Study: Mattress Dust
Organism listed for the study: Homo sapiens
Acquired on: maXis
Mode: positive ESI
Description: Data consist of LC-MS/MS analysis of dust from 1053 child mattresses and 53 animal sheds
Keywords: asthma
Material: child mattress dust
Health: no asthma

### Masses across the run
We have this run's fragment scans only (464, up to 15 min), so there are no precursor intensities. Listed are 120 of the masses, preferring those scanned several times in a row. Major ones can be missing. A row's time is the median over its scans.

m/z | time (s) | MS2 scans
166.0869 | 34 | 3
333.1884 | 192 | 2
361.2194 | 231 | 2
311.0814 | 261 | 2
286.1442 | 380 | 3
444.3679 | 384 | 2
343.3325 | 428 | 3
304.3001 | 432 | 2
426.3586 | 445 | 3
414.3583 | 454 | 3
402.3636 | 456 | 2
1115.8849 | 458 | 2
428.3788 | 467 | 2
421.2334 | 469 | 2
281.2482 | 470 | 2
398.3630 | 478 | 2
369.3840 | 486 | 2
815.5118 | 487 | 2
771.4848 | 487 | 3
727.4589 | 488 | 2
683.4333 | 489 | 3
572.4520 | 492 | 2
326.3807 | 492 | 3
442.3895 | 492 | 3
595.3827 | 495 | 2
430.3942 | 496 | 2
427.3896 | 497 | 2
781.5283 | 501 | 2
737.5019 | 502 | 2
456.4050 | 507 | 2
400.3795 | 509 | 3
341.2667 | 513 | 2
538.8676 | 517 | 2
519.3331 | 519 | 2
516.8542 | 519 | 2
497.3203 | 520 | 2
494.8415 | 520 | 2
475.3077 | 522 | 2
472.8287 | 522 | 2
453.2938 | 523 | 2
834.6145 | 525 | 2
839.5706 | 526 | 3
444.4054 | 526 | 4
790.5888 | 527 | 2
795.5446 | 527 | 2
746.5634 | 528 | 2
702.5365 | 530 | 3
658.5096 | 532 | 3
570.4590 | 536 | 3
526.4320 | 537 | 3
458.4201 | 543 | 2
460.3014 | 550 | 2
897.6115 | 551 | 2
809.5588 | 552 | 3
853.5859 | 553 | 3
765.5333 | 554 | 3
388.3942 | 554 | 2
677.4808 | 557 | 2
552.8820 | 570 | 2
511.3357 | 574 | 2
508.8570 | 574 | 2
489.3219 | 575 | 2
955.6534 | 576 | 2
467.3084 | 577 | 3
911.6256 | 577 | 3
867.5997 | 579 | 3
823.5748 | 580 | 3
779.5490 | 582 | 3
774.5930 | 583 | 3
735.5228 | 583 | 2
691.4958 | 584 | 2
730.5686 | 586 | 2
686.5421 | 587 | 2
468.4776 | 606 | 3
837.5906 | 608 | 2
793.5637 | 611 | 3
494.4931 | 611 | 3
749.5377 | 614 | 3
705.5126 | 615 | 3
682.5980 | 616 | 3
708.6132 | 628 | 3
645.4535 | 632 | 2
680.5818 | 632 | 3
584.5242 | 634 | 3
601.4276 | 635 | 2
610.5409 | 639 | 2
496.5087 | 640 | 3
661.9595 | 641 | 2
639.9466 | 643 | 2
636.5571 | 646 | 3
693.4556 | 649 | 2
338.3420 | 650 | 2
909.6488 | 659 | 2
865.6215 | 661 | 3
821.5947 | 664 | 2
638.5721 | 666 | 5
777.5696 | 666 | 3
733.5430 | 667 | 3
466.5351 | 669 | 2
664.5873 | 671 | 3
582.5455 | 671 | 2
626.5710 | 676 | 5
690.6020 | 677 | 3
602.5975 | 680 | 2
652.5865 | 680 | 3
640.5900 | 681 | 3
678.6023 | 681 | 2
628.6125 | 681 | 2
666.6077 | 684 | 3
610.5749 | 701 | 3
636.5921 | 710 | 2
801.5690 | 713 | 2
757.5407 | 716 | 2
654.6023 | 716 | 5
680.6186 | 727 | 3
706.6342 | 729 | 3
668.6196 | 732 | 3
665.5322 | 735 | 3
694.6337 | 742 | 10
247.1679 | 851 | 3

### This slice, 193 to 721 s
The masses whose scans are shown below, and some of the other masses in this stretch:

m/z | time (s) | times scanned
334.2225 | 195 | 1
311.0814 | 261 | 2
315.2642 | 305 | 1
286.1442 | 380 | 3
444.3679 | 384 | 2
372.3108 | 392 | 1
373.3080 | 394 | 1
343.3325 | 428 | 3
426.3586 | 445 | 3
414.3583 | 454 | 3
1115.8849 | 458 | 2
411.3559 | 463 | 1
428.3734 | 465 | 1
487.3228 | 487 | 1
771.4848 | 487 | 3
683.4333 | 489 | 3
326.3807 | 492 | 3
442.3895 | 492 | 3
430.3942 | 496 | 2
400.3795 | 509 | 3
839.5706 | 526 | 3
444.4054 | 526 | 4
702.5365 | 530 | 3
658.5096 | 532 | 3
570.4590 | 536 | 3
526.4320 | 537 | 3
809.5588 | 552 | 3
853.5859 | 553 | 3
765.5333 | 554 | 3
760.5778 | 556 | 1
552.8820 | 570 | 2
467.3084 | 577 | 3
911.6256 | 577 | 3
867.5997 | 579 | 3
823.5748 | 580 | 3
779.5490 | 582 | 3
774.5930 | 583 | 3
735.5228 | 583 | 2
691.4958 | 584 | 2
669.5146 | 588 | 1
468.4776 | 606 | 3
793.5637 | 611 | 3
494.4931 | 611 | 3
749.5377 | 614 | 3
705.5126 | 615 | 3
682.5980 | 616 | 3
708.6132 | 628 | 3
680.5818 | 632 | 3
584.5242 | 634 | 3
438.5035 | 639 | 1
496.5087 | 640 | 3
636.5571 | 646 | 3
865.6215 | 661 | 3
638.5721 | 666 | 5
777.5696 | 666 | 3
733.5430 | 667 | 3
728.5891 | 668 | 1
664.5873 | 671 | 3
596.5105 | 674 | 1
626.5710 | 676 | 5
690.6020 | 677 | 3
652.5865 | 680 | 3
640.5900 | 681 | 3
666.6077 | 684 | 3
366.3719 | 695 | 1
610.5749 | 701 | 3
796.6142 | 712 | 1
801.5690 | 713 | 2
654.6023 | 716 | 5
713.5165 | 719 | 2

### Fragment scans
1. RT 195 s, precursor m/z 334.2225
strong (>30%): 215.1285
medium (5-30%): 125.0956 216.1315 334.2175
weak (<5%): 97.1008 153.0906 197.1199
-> Candidate ion formulas, none certain: C16H32NO6+, score 0.48. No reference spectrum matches.

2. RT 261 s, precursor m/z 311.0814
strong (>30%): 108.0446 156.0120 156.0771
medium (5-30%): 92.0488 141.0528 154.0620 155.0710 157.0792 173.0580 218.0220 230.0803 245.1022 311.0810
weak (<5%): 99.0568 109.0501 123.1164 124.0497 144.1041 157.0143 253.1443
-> Likely Sulfadimethoxine, COc1cc(NS(=O)(=O)c2ccc(N)cc2)nc(OC)n1 (C12H14N4O4S, [M+H]+). (p = 0.78). Class: Benzene and substituted derivatives.
Fragment ions: 311.0810 = precursor; 245.1022 = C12H13N4O2+ (loss of H2O2S); 156.0771 = C6H10N3O2+ (loss of C6H5NO2S); 156.0120 = C6H6NO2S+ (loss of C6H9N3O2); 155.0710 = C8H11O3+ (loss of C4H4N4OS); 154.0620 = C6H8N3O2+ (loss of C6H7NO2S); 108.0446 = C6H6NO+; 92.0488 = C6H6N+
Candidates for C12H14N4O4S [M+H]+, with the chance of each: Sulfadimethoxine, COc1cc(NS(=O)(=O)c2ccc(N)cc2)nc(OC)n1: 78%; sulphamoprine, COc1cc(OC)nc(NS(=O)(=O)c2ccc(N)cc2)n1: 9%; Sulfadoxine, COc1ncnc(NS(=O)(=O)c2ccc(N)cc2)c1OC: 5%; none of these: 8%

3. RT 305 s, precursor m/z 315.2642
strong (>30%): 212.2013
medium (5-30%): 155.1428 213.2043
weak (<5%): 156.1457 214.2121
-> [M+H]+ of C17H34N2O3; best candidate, uncertain: 2-[3-(decanoylamino)propyl-dimethylazaniumyl]acetate, CCCCCCCCCC(=O)NCCC[N+](C)(C)CC(=O)[O-]. (p = 0.54).
Fragment ions: 212.2013 = C13H26NO+ (loss of C4H9NO2); 155.1428 = C10H19O+ (loss of C7H16N2O2)
Candidates for C17H34N2O3 [M+H]+, with the chance of each: 2-[3-(decanoylamino)propyl-dimethylazaniumyl]acetate, CCCCCCCCCC(=O)NCCC[N+](C)(C)CC(=O)[O-]: 54%; none of these: 46%

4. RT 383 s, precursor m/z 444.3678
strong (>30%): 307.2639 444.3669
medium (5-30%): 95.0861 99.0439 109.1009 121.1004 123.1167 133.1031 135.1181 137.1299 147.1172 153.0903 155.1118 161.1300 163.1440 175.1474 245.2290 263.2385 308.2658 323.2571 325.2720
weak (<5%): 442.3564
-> Fragments with one fitting formula: 135.1181 C10H15+, 95.0861 C7H11+. Formula: undetermined. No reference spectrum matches.

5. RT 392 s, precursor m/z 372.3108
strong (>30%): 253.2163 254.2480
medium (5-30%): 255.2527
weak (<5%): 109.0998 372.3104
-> Tentative composition C21H42NO4+. (p = 0.64).
Fragment ions: 372.3104 = precursor; 254.2480 = C16H32NO+ (loss of C5H10O3); 253.2163 = C16H29O2+ (loss of C5H13NO2)
Candidates for C21H42NO4 [M]+, with the chance of each: CCCCCCCCCCCC(CC(=O)OCC[N+](C)(C)C)OC(C)=O (in silico): 11%; none of these: 89%

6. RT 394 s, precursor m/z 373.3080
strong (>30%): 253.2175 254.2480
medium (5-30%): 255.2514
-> C20H41N2O4+; most likely C20H40N2O4 as [M+H]+. No structure assigned. (p = 0.76). Class: Carboxylic acids and derivatives.
Fragment ions: 254.2480 = C16H32NO+ (loss of C4H9NO3); 253.2175 = C16H29O2+ (loss of C4H12N2O2)
Candidates for C20H40N2O4 [M+H]+, with the chance of each: CCCCCCCCCCCCCC(=O)NCCN(CCO)CC(=O)O: 39%; CCCCCCCCCCCCCC(=O)NCCN(CC(=O)O)C(C)O: 3%; none of these: 58%

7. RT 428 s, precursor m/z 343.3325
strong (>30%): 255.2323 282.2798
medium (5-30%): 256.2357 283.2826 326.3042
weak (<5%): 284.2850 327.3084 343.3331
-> C20H43N2O2+; most likely C20H42N2O2 as [M+H]+. No structure assigned. (p = 0.99).
Fragment ions: 343.3331 = precursor; 326.3042 = C20H40NO2+ (loss of NH3); 282.2798 = C18H36NO+ (loss of C2H7NO); 255.2323 = C16H31O2+ (loss of C4H12N2)

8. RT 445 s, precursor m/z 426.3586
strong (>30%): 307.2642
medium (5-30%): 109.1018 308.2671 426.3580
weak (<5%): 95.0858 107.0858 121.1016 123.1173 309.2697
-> Candidate ion formulas, none certain: C25H48NO4+, score 0.82. If right, neutral C25H47NO4, [M+H]+. Assuming C25H48NO4+: peaks explained: 307.2642 C20H35O2+, 109.1018 C8H13+, 95.0858 C7H11+. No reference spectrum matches.

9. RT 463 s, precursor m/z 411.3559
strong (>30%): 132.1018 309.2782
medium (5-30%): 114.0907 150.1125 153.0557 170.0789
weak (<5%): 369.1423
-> Tentative composition C24H47N2O3+. This ion alone may not settle the call. (p = 0.80).
Fragment ions: 309.2782 = C20H37O2+ (loss of C4H10N2O); 153.0557 = C8H9O3+; 150.1125 = C6H16NO3+; 132.1018 = C6H14NO2+; 114.0907 = C6H12NO+

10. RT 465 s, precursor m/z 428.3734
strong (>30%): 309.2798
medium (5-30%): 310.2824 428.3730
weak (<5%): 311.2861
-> [M]+ of C25H50NO4; a weak lead is CCCCCCCCC=CCCCCCCCC(=O)OCC[N+](C)(CCO)CCO or something close to it. (p = 0.59).
Fragment ions: 428.3730 = precursor; 309.2798 = C20H37O2+ (loss of C5H13NO2)

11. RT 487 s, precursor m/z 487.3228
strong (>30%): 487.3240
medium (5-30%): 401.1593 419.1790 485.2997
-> Composition C24H48NaO8+; not identified further. This ion alone may not settle the call.

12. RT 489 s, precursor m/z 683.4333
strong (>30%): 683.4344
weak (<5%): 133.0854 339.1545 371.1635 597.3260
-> [M+H]+ of C37H62O11; best candidate, uncertain: Dereplicator Identification - 26-deoxylaidlomycin, CCC(=O)OC(C(C)C(=O)O)C(C)C1OC2(CCC(C)(C3CCC(C)(C4OC(C5OC(C)(O)C(C)CC5C)CC4C)O3)O2)CC(O)C1C. A better scan would help confirm this. (p = 0.58).
Fragment ions: 683.4344 = precursor; 597.3260 = C31H49O11+ (loss of C6H14); 371.1635 = C25H23O3+
Candidates for C37H62O11 [M+H]+, with the chance of each: Dereplicator Identification - 26-deoxylaidlomycin, CCC(=O)OC(C(C)C(=O)O)C(C)C1OC2(CCC(C)(C3CCC(C)(C4OC(C5OC(C)(O)C(C)CC5C)CC4C)O3)O2)CC(O)C1C: 58%; CCC(=O)OC(C(C)C(=O)O)C(C)C1OC2(CCC1C)CCC(C)(C1CCC(C)(C3OC(C4OC(O)(CO)C(C)CC4C)CC3C)O1)O2 (in silico): 3%; none of these: 39%

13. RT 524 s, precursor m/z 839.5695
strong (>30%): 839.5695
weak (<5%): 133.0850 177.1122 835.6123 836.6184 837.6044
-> Tentative composition C41H84NaO15+. A better scan would help confirm this.

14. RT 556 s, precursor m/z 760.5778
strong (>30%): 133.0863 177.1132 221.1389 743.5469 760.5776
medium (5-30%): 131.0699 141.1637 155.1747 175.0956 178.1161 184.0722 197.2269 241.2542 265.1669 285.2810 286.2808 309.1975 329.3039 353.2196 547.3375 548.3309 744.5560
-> [M+NH4]+ of C38H78O13; a weak lead is CCCCCCCCCCCCCCOCCOCCOCCOCCOCCOCCOCCOCCOCCOCCOCCOCCO or something close to it. (p = 0.51). Class: Organooxygen compounds.
Fragment ions: 760.5776 = precursor; 743.5469 = C38H79O13+ (loss of NH3); 548.3309 = C23H50NO13+; 547.3375 = C24H51O13+; 329.3039 = C20H41O3+; 285.2810 = C18H37O2+; 241.2542 = C16H33O+; 221.1389 = C10H21O5+; 197.2269 = C14H29+; 175.0956 = C8H15O4+; 141.1637 = C10H21+; 131.0699 = C6H11O3+
Candidates for C38H78O13 [M+NH4]+, with the chance of each: CCCCCCCCCCCCCCOCCOCCOCCOCCOCCOCCOCCOCCOCCOCCOCCOCCO: 38%; none of these: 62%

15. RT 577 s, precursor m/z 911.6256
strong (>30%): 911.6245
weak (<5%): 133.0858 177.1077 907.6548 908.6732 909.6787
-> Composition C45H92NaO16+; not identified further. This ion alone may not settle the call.

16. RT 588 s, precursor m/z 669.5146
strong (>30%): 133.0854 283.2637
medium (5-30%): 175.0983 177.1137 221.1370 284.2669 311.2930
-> Tentative composition C35H73O11+. This ion alone may not settle the call. (p = 0.79).
Fragment ions: 311.2930 = C20H39O2+; 283.2637 = C18H35O2+; 221.1370 = C10H21O5+; 175.0983 = C8H15O4+

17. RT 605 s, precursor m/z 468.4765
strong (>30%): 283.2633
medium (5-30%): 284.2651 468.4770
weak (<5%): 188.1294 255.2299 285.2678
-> C30H62NO2+; most likely C30H62NO2 as [M]+. No structure assigned. (p = 0.83). Class: Fatty Acyls.
Fragment ions: 468.4770 = precursor; 283.2633 = C18H35O2+ (loss of C12H27N)
Candidates for C30H62NO2 [M]+, with the chance of each: CCCCCCCCCCCCCCCC(=O)OCC[N+](C)(C)CCCCCCCCCC (in silico): 12%; tributyl(2-hexadecanoyloxyethyl)azanium, CCCCCCCCCCCCCCCC(=O)OCC[N+](CCCC)(CCCC)CCCC: 11%; none of these: 77%

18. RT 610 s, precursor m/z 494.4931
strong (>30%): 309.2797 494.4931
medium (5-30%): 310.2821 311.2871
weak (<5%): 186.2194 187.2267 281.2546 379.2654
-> C32H64NO2+; most likely C32H64NO2 as [M]+. No structure assigned. (p = 0.84). Class: Fatty Acyls.
Fragment ions: 494.4931 = precursor; 309.2797 = C20H37O2+ (loss of C12H27N)
Candidates for C32H64NO2 [M]+, with the chance of each: CCCCCCCCC=CCCCCCCCC(=O)OCC[N+](C)(C)CCCCCCCCCC (in silico): 14%; none of these: 86%

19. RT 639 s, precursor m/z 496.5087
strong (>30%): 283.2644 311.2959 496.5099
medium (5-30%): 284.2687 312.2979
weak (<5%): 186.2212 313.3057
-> Candidate ion formulas, none certain: C32H66NO2+, score 0.82. If right, neutral C32H65NO2, [M+H]+. Assuming C32H66NO2+: fragments: 311.2959 C20H39O2+, 283.2644 C18H35O2+. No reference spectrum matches.

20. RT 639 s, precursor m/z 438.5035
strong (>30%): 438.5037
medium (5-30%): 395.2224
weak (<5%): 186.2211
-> Tentative composition C30H64N+. A better scan would help confirm this.

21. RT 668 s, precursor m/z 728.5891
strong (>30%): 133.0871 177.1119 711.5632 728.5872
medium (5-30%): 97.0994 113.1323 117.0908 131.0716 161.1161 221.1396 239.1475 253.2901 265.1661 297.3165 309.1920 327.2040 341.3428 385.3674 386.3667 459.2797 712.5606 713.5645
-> [M+NH4]+ of C38H78O11; a weak lead is CCCCCCCCCCCCCCCCCCOCCOCCOCCOCCOCCOCCOCCOCCOCCOCCO or something close to it. (p = 0.55). Class: Organooxygen compounds.
Fragment ions: 728.5872 = precursor; 712.5606 = C37H78NO11+ (loss of CH4); 711.5632 = C38H79O11+ (loss of NH3); 459.2797 = C20H43O11+; 386.3667 = C23H48NO3+; 385.3674 = C24H49O3+; 341.3428 = C22H45O2+; 309.1920 = C14H29O7+; 297.3165 = C20H41O+; 265.1661 = C12H25O6+; 253.2901 = C18H37+; 239.1475 = C10H23O6+; 161.1161 = C8H17O3+; 131.0716 = C6H11O3+; 117.0908 = C6H13O2+; 113.1323 = C8H17+; 97.0994 = C7H13+

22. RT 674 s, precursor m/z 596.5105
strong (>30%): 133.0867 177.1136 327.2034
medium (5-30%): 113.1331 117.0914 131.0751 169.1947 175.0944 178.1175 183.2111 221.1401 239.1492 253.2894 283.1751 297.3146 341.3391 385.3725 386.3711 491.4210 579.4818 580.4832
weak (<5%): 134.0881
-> [M+NH4]+ of C32H66O8; a weak lead is CCCCCCCCCCCCCCCCCCOCCOCCOCCOCCOCCOCCOCCO or something close to it. (p = 0.51). Class: Organooxygen compounds.
Fragment ions: 580.4832 = C31H66NO8+ (loss of CH4); 579.4818 = C32H67O8+ (loss of NH3); 327.2034 = C14H31O8+; 297.3146 = C20H41O+; 283.1751 = C12H27O7+; 253.2894 = C18H37+; 239.1492 = C10H23O6+; 183.2111 = C13H27+; 175.0944 = C8H15O4+; 169.1947 = C12H25+; 117.0914 = C6H13O2+; 113.1331 = C8H17+

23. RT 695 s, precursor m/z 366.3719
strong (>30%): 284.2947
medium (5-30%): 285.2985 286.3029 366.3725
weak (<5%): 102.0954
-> [M+H]+ of C24H47NO; a weak lead is N-cyclohexyloctadecanamide, CCCCCCCCCCCCCCCCCC(=O)NC1CCCCC1 or something close to it. (p = 0.66).
Fragment ions: 366.3725 = precursor; 284.2947 = C18H38NO+ (loss of C6H10)

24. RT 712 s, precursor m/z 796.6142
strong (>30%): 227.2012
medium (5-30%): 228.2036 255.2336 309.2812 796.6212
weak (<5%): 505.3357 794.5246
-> [M+NH4]+ of C42H82O12; a weak lead is CCCCCCCCCCCC(=O)OCCOCCOCCOCCOCCOCCOCCOCCOCCOC(=O)CCCCCCCCCCC or something close to it. (p = 0.57).
Fragment ions: 796.6212 = precursor; 309.2812 = C20H37O2+; 255.2336 = C16H31O2+; 227.2012 = C14H27O2+

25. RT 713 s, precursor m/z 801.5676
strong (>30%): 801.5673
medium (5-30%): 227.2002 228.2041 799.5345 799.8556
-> Elutes with scan 24, and together they fit one molecule, C42H82O12, as [M+NH4]+ there and [M+Na]+ here. That would make the ion C42H82NaO12+.

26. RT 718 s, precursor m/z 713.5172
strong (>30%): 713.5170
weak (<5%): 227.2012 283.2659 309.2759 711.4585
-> C38H74NaO10+; most likely C38H74O10 as [M+Na]+. No structure assigned. (p = 0.84). Class: Glycerolipids. This ion alone may not settle the call.
Fragment ions: 713.5170 = precursor; 283.2659 = C18H35O2+; 227.2012 = C14H27O2+

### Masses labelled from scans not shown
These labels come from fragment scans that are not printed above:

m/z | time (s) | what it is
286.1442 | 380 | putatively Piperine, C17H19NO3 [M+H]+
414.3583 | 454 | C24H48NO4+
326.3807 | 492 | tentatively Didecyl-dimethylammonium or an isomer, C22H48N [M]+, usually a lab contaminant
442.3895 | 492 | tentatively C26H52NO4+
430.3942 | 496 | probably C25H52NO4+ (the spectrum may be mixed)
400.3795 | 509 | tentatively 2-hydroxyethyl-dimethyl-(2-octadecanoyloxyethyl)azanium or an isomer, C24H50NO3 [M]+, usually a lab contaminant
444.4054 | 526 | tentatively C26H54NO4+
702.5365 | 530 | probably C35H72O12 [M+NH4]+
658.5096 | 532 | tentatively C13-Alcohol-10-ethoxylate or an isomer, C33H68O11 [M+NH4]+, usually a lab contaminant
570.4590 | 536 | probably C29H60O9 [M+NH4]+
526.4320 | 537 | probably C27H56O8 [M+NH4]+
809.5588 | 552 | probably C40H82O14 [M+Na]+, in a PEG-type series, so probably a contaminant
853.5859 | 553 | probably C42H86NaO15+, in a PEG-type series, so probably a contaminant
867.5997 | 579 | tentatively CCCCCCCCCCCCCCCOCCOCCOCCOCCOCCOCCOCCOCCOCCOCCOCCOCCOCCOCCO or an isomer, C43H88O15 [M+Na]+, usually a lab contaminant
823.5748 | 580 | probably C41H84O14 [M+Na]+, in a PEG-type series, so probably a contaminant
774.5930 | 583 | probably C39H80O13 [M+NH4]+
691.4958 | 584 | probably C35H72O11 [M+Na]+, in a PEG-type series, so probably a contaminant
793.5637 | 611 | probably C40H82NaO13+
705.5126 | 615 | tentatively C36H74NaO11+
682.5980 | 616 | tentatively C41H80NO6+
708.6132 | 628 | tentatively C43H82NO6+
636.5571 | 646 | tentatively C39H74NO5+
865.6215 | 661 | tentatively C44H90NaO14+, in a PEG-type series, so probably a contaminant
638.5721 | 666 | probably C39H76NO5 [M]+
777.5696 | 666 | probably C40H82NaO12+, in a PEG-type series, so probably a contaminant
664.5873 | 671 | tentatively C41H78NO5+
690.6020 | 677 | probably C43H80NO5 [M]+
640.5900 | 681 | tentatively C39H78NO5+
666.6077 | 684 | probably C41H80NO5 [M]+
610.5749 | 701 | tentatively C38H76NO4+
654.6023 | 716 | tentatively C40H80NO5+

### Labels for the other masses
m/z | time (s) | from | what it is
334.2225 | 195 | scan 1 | unlabelled
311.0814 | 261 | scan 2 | likely Sulfadimethoxine, C12H14N4O4S [M+H]+, often an added standard
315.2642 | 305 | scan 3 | tentatively 2-[3-(decanoylamino)propyl-dimethylazaniumyl]acetate, C17H34N2O3 [M+H]+, usually a lab contaminant
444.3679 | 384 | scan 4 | unlabelled
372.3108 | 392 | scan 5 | tentatively C21H42NO4+
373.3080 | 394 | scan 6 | probably C20H40N2O4 [M+H]+
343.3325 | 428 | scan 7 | probably C20H42N2O2 [M+H]+
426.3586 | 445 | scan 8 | unlabelled
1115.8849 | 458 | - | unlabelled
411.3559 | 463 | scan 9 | tentatively C24H47N2O3+
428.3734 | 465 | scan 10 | tentatively CCCCCCCCC=CCCCCCCCC(=O)OCC[N+](C)(CCO)CCO or an isomer, C25H50NO4 [M]+, usually a lab contaminant
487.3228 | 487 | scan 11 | probably C24H48NaO8+
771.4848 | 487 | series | likely a PEG-type polymer or detergent, in a series with steps of C2H4O
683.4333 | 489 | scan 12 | tentatively Dereplicator Identification - 26-deoxylaidlomycin, C37H62O11 [M+H]+, though it lies in a PEG-type series
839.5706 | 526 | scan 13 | tentatively C41H84NaO15+
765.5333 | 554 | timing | probably [M+Na]+ of the molecule that gives 760.5778 (C38H78O13), usually a lab contaminant
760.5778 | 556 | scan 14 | tentatively CCCCCCCCCCCCCCOCCOCCOCCOCCOCCOCCOCCOCCOCCOCCOCCOCCO or an isomer, C38H78O13 [M+NH4]+, usually a lab contaminant
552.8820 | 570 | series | likely a PEG-type polymer or detergent, in a series with steps of C2H4O
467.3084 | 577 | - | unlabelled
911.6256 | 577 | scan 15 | probably C45H92NaO16+, in a PEG-type series, so probably a contaminant
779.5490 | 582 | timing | probably [M+Na]+ of the molecule that gives 774.5930 (C39H80O13)
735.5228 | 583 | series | likely a PEG-type polymer or detergent, in a series with steps of C2H4O
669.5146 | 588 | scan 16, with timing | probably [M+H]+ of the molecule that gives 691.4958 (C35H72O11), in a PEG-type series, so probably a contaminant
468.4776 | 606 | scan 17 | probably C30H62NO2 [M]+
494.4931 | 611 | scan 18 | probably C32H64NO2 [M]+
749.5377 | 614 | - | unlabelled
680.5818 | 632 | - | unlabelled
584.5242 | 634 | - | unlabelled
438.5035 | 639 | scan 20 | tentatively C30H64N+
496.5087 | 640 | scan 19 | unlabelled
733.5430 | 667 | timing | probably [M+Na]+ of the molecule that gives 728.5891 (C38H78O11), usually a lab contaminant
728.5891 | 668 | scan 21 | tentatively CCCCCCCCCCCCCCCCCCOCCOCCOCCOCCOCCOCCOCCOCCOCCOCCO or an isomer, C38H78O11 [M+NH4]+, usually a lab contaminant
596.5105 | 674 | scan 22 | tentatively CCCCCCCCCCCCCCCCCCOCCOCCOCCOCCOCCOCCOCCO or an isomer, C32H66O8 [M+NH4]+, usually a lab contaminant
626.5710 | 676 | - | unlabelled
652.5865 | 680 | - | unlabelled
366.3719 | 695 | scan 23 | tentatively N-cyclohexyloctadecanamide or an isomer, C24H47NO [M+H]+, usually a lab contaminant
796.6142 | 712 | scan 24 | tentatively CCCCCCCCCCCC(=O)OCCOCCOCCOCCOCCOCCOCCOCCOCCOC(=O)CCCCCCCCCCC or an isomer, C42H82O12 [M+NH4]+, usually a lab contaminant
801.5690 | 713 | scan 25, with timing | probably [M+Na]+ of the molecule that gives 796.6142 (C42H82O12), usually a lab contaminant
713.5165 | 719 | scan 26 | probably C38H74O10 [M+Na]+

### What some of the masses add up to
- At 556 s, 2 masses probably come from one molecule, tentatively CCCCCCCCCCCCCCOCCOCCOCCOCCOCCOCCOCCOCCOCCOCCOCCOCCO or an isomer (C38H78O13), usually a lab contaminant: 760.5778 [M+NH4]+ and 765.5333 [M+Na]+.
- At 583 s, 2 masses probably come from one molecule, C39H80O13: 774.5930 [M+NH4]+ and 779.5490 [M+Na]+.
- At 584 s, 2 masses probably come from one molecule, C35H72O11, in a PEG-type series, so probably a contaminant: 691.4958 [M+Na]+ and 669.5146 [M+H]+.
- At 668 s, 2 masses probably come from one molecule, tentatively CCCCCCCCCCCCCCCCCCOCCOCCOCCOCCOCCOCCOCCOCCOCCOCCO or an isomer (C38H78O11), usually a lab contaminant: 728.5891 [M+NH4]+ and 733.5430 [M+Na]+.
- At 712 s, 2 masses probably come from one molecule, tentatively CCCCCCCCCCCC(=O)OCCOCCOCCOCCOCCOCCOCCOCCOCCOC(=O)CCCCCCCCCCC or an isomer (C42H82O12), usually a lab contaminant: 796.6142 [M+NH4]+ and 801.5690 [M+Na]+.